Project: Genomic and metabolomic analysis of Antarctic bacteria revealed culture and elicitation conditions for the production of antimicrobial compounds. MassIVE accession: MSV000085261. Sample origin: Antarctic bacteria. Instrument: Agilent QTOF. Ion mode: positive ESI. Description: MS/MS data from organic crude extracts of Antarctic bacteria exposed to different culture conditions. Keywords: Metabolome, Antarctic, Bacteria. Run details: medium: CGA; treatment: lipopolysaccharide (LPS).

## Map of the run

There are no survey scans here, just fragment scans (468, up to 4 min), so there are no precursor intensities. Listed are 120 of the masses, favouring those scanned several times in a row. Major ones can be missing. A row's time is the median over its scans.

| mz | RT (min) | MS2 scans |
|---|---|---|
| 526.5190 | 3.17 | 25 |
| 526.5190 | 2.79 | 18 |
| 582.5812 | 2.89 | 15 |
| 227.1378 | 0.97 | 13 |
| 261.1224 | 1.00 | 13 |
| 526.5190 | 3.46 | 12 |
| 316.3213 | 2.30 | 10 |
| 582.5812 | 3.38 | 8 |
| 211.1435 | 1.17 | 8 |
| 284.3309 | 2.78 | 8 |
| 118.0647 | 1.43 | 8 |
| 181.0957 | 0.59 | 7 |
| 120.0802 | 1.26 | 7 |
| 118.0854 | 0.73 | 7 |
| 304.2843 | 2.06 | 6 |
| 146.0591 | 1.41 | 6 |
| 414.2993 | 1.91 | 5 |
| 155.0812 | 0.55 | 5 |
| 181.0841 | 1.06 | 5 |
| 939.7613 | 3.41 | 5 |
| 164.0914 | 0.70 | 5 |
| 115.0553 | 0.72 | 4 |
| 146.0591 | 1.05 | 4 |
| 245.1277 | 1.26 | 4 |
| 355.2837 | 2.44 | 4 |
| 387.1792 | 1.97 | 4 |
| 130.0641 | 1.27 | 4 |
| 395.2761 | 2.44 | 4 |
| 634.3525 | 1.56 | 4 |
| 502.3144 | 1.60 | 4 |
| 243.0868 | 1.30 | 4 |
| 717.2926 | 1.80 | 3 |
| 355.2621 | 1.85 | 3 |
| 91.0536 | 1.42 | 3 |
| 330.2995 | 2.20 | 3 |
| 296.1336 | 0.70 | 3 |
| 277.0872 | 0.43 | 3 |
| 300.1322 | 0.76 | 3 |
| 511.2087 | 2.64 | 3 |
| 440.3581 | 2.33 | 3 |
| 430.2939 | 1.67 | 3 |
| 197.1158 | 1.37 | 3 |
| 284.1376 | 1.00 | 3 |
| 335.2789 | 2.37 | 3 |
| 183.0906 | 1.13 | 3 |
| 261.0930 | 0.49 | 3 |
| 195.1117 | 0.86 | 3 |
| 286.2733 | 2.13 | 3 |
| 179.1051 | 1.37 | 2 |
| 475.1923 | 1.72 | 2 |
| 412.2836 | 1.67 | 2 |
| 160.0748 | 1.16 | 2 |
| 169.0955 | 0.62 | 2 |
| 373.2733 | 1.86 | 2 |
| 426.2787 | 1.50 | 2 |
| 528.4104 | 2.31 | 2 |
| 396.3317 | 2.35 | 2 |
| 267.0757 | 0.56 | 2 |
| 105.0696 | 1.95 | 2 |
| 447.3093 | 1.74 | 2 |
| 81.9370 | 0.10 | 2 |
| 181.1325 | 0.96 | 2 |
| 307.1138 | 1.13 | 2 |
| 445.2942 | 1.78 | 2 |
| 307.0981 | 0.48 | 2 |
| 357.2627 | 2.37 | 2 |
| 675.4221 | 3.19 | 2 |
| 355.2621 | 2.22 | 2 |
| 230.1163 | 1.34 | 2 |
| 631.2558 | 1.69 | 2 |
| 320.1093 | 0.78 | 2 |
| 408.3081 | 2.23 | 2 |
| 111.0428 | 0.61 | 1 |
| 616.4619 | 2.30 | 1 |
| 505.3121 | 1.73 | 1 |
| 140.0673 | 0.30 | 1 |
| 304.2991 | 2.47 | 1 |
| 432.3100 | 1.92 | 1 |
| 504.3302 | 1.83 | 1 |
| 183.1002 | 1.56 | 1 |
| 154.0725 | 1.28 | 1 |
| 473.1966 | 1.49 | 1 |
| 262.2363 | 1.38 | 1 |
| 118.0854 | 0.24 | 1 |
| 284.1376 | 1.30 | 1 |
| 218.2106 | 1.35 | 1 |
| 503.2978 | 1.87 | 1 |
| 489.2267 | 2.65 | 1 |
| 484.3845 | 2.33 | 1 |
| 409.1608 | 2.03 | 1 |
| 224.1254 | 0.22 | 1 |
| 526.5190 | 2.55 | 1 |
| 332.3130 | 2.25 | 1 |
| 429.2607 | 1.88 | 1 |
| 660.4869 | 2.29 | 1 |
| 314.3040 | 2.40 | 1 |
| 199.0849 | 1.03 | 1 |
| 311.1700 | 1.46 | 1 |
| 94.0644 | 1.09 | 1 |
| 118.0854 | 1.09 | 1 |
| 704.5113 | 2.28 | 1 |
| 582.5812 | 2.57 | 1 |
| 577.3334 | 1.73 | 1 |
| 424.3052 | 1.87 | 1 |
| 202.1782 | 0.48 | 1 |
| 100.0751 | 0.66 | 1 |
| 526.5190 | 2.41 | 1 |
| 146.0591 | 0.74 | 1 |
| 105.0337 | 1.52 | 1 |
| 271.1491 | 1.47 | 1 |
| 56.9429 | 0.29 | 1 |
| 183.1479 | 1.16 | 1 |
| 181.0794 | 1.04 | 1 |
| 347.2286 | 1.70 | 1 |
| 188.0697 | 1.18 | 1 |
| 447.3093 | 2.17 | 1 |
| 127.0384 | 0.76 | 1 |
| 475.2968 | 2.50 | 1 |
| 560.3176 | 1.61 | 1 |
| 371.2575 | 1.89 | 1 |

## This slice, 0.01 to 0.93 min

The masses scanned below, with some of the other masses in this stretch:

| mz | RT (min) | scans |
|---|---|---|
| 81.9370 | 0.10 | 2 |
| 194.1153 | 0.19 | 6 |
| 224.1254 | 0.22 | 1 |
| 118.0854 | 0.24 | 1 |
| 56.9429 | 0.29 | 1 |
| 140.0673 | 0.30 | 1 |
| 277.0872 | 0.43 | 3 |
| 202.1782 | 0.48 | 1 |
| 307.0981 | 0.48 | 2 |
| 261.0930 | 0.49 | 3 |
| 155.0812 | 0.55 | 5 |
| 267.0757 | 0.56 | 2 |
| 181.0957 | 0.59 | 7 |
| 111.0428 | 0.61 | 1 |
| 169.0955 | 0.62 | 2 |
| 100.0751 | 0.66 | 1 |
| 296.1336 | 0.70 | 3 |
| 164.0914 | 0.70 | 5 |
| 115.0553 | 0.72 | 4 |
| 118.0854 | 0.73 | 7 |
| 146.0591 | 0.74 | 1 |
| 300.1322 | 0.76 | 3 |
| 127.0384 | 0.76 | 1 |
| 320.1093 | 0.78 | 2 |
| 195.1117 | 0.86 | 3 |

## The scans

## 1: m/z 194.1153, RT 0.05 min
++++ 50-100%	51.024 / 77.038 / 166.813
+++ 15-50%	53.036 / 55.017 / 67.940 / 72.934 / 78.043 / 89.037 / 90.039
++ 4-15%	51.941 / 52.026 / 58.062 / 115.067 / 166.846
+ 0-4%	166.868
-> Ion formula probably C11H16NO2+. Some main peaks are unassigned, so the spectrum may be mixed.

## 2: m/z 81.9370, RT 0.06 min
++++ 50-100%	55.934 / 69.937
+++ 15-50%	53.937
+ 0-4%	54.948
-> Reads as inorganic or metal-containing ion. Estimated probability 0.80.

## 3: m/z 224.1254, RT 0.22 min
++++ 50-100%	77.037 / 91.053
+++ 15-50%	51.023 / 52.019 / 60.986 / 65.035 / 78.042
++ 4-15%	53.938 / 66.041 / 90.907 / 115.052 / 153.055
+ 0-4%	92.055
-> Ion formula probably C12H18NO3+. A better scan would help confirm this. Estimated probability 0.79.
Peak formulas, by exact mass: 51.023 C4H3+; 52.019 C3H2N+; 77.037 C6H5+; 91.053 C7H7+; 115.052 C9H7+; 153.055 C8H9O3+ loss of C4H9N

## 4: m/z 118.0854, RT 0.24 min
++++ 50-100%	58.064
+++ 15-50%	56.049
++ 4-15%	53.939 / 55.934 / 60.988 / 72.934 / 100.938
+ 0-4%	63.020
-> Composition C5H12NO2+; not identified further. A better scan would help confirm this. Estimated probability 0.96.
Peak formulas, by exact mass: 56.049 C3H6N+ loss of C2H6O2; 58.064 C3H8N+ loss of C2H4O2

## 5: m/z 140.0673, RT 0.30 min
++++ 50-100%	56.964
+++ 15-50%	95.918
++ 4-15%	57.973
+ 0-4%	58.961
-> Ion formula probably C5H11NNaO2+. Another ion of the same compound would help confirm this. Some main peaks are unassigned, so the spectrum may be mixed.

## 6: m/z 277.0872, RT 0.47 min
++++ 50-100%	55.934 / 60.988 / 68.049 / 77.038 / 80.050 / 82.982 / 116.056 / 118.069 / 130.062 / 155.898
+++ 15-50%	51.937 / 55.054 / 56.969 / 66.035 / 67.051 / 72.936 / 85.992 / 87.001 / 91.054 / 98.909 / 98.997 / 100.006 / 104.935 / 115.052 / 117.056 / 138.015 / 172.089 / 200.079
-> By mass alone: 91.054 C7H7+, 80.050 C5H6N+, 66.035 C4H4N+, 55.054 C4H7+.

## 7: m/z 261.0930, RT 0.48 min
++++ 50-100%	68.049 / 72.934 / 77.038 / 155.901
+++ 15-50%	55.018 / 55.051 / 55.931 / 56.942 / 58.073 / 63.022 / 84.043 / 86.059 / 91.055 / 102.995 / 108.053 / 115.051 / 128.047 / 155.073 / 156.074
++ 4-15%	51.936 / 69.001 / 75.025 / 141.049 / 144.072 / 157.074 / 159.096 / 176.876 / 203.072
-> By mass alone: 91.055 C7H7+, 86.059 C4H8NO+, 55.018 C3H3O+.

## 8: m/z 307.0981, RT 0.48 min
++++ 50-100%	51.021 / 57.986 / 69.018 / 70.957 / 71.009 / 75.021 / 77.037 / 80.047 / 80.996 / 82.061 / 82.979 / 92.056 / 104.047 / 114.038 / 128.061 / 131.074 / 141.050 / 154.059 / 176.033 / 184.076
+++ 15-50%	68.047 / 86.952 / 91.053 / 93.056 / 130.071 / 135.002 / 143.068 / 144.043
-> No annotation.

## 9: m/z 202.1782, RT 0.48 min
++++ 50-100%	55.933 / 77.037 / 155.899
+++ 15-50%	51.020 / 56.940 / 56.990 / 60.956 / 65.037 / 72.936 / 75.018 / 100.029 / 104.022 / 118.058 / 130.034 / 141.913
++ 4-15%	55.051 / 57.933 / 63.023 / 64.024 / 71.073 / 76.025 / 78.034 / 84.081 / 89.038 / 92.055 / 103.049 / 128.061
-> Ion formula probably C11H24NO2+. A better scan would help confirm this. Some main peaks are unassigned, so the spectrum may be mixed.

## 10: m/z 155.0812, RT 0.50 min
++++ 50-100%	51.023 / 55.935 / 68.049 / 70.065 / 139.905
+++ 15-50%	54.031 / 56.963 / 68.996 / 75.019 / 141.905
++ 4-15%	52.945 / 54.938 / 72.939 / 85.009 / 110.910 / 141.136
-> Composition C7H11N2O2+; not identified further. A better scan would help confirm this.

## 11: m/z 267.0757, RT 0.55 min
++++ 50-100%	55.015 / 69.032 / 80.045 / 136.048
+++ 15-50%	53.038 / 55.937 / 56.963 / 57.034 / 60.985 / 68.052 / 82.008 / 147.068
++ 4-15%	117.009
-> Ion formula probably C15H11N2O3+. A better scan would help confirm this. Some main peaks are unassigned, so the spectrum may be mixed.

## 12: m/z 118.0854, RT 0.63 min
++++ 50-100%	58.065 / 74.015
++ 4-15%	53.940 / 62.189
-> Composition C5H12NO2+; not identified further. Estimated probability 0.98.
Peak formulas, by exact mass: 58.065 C3H8N+ loss of C2H4O2

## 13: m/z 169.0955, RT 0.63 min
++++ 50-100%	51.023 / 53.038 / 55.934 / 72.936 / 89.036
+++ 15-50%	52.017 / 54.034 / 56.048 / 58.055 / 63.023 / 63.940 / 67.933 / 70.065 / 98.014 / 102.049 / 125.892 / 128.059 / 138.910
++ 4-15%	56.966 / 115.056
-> Ion formula probably C8H13N2O2+. A better scan would help confirm this.

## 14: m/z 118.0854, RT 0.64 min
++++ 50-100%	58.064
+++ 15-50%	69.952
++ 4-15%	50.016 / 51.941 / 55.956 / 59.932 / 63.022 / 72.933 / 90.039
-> Composition C5H12NO2+; not identified further. A better scan would help confirm this. Estimated probability 0.96.
Peak formulas, by exact mass: 58.064 C3H8N+ loss of C2H4O2

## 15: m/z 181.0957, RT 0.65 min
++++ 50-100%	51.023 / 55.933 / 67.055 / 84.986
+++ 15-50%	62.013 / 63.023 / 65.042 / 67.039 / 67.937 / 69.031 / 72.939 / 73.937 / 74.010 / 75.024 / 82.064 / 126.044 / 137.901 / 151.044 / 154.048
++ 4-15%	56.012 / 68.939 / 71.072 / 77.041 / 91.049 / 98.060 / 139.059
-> Ion formula probably C9H13N2O2+. A better scan would help confirm this. Some main peaks are unassigned, so the spectrum may be mixed.

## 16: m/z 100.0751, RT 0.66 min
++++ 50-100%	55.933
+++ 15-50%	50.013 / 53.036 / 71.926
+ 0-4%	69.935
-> Ion formula probably C5H10NO+. Some main peaks are unassigned, so the spectrum may be mixed.

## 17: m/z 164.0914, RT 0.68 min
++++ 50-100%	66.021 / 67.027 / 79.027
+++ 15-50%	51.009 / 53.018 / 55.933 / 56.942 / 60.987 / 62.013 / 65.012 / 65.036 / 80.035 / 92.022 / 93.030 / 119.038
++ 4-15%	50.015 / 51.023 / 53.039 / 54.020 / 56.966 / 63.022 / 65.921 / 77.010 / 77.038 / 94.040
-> [M+H]+ of C7H9N5, probably 6-dimethylaminopurine, CN(C)c1ncnc2nc[nH]c12. A better scan would help confirm this. Estimated probability 0.82.
Peak formulas, by exact mass: 51.023 C4H3+; 53.039 C4H5+; 65.012 C3HN2+ loss of C4H9N3; 67.027 C3H3N2+ loss of C4H7N3; 92.022 C4H2N3+ loss of C3H8N2; 94.040 C4H4N3+ loss of C3H6N2
Possible structures for C7H9N5 [M+H]+ (probability): 6-dimethylaminopurine, CN(C)c1ncnc2nc[nH]c12: 0.82; none of these: 0.18

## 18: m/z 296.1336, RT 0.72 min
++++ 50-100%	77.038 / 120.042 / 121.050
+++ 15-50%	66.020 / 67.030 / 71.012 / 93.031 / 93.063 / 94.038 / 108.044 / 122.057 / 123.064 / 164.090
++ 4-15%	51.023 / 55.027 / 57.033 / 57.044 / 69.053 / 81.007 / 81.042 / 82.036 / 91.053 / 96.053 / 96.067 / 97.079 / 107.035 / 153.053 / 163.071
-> [M+H]+ of C12H17N5O4, probably N6,N6-Dimethyladenosine, CN(C)c1ncnc2c1ncn2C1OC(CO)C(O)C1O. A better scan would help confirm this. Estimated probability 0.74.
Peak formulas, by exact mass: 51.023 C4H3+; 55.027 C2H3N2+; 57.033 C3H5O+; 57.044 C2H5N2+; 67.030 C3H3N2+; 71.012 C3H3O2+; 77.038 C6H5+; 81.007 C3HN2O+; 91.053 C7H7+; 94.038 C4H4N3+; 108.044 C6H6NO+; 163.071 C5H11N2O4+; 164.090 C6H14NO4+
Possible structures for C12H17N5O4 [M+H]+ (probability): N6,N6-Dimethyladenosine, CN(C)c1ncnc2c1ncn2C1OC(CO)C(O)C1O: 0.74; none of these: 0.26

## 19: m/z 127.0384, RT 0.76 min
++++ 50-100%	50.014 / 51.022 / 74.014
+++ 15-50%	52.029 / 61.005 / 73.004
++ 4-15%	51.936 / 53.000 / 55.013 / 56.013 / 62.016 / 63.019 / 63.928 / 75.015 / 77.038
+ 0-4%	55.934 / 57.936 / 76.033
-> Composition C6H7O3+; not identified further. Estimated probability 1.00.
Peak formulas, by exact mass: 51.022 C4H3+ loss of C2H4O3

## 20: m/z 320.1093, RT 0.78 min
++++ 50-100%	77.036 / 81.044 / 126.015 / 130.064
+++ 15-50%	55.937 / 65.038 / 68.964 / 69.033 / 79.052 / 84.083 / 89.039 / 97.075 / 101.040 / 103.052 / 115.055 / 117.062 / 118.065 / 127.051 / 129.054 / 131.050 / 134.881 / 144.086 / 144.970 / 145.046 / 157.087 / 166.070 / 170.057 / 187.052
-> By mass alone: 118.065 C8H8N+, 89.039 C7H5+.

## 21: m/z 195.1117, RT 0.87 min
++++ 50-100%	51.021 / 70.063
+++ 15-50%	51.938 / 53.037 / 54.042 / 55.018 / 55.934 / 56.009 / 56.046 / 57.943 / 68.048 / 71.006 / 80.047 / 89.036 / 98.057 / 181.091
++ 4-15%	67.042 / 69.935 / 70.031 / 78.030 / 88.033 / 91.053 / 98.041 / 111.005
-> Ion formula probably C10H15N2O2+. Some main peaks are unassigned, so the spectrum may be mixed.

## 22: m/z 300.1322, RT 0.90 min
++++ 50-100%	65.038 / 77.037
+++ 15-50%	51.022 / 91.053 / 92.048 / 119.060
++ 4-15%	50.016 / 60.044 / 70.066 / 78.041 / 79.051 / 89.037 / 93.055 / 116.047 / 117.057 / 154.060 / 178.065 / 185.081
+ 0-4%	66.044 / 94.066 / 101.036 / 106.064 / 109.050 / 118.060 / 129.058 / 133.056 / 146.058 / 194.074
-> Ion C16H18N3O3+, likely [M+H]+ of C16H17N3O3; structure open. Estimated probability 0.75.
Peak formulas, by exact mass: 51.022 C4H3+; 60.044 C2H6NO+; 65.038 C5H5+; 70.066 C4H8N+; 77.037 C6H5+; 89.037 C7H5+; 91.053 C7H7+; 92.048 C6H6N+; 119.060 C7H7N2+; 154.060 C6H8N3O2+; 178.065 C13H8N+

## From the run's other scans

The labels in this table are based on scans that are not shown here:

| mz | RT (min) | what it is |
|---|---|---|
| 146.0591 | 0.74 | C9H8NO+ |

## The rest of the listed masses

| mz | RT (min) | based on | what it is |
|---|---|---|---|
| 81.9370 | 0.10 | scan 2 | probably an inorganic or metal-containing ion |
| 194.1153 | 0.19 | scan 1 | tentatively C11H16NO2+ (the spectrum may be mixed) |
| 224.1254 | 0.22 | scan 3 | tentatively C12H18NO3+ |
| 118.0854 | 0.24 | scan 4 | probably C5H12NO2+ |
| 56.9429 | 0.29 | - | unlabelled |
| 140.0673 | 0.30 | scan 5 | tentatively C5H11NNaO2+ (the spectrum may be mixed) |
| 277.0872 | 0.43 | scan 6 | unlabelled |
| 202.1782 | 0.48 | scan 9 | tentatively C11H24NO2+ (the spectrum may be mixed) |
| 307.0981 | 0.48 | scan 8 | unlabelled |
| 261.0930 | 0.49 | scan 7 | unlabelled |
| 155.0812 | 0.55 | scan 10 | probably C7H11N2O2+ |
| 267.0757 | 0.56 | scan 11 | tentatively C15H11N2O3+ (the spectrum may be mixed) |
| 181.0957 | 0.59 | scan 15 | tentatively C9H13N2O2+ (the spectrum may be mixed) |
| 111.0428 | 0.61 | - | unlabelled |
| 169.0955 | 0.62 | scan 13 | tentatively C8H13N2O2+ |
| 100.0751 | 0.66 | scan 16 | tentatively C5H10NO+ (the spectrum may be mixed) |
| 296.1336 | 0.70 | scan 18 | likely N6,N6-Dimethyladenosine, C12H17N5O4 [M+H]+ |
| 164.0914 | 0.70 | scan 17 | likely 6-dimethylaminopurine, C7H9N5 [M+H]+ |
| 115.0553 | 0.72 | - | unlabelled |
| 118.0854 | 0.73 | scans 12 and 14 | C5H12NO2+ |
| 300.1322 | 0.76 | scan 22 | probably C16H17N3O3 [M+H]+ |
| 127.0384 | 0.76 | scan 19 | C6H7O3+ |
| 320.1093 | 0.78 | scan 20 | unlabelled |
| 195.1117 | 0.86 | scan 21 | tentatively C10H15N2O2+ (the spectrum may be mixed) |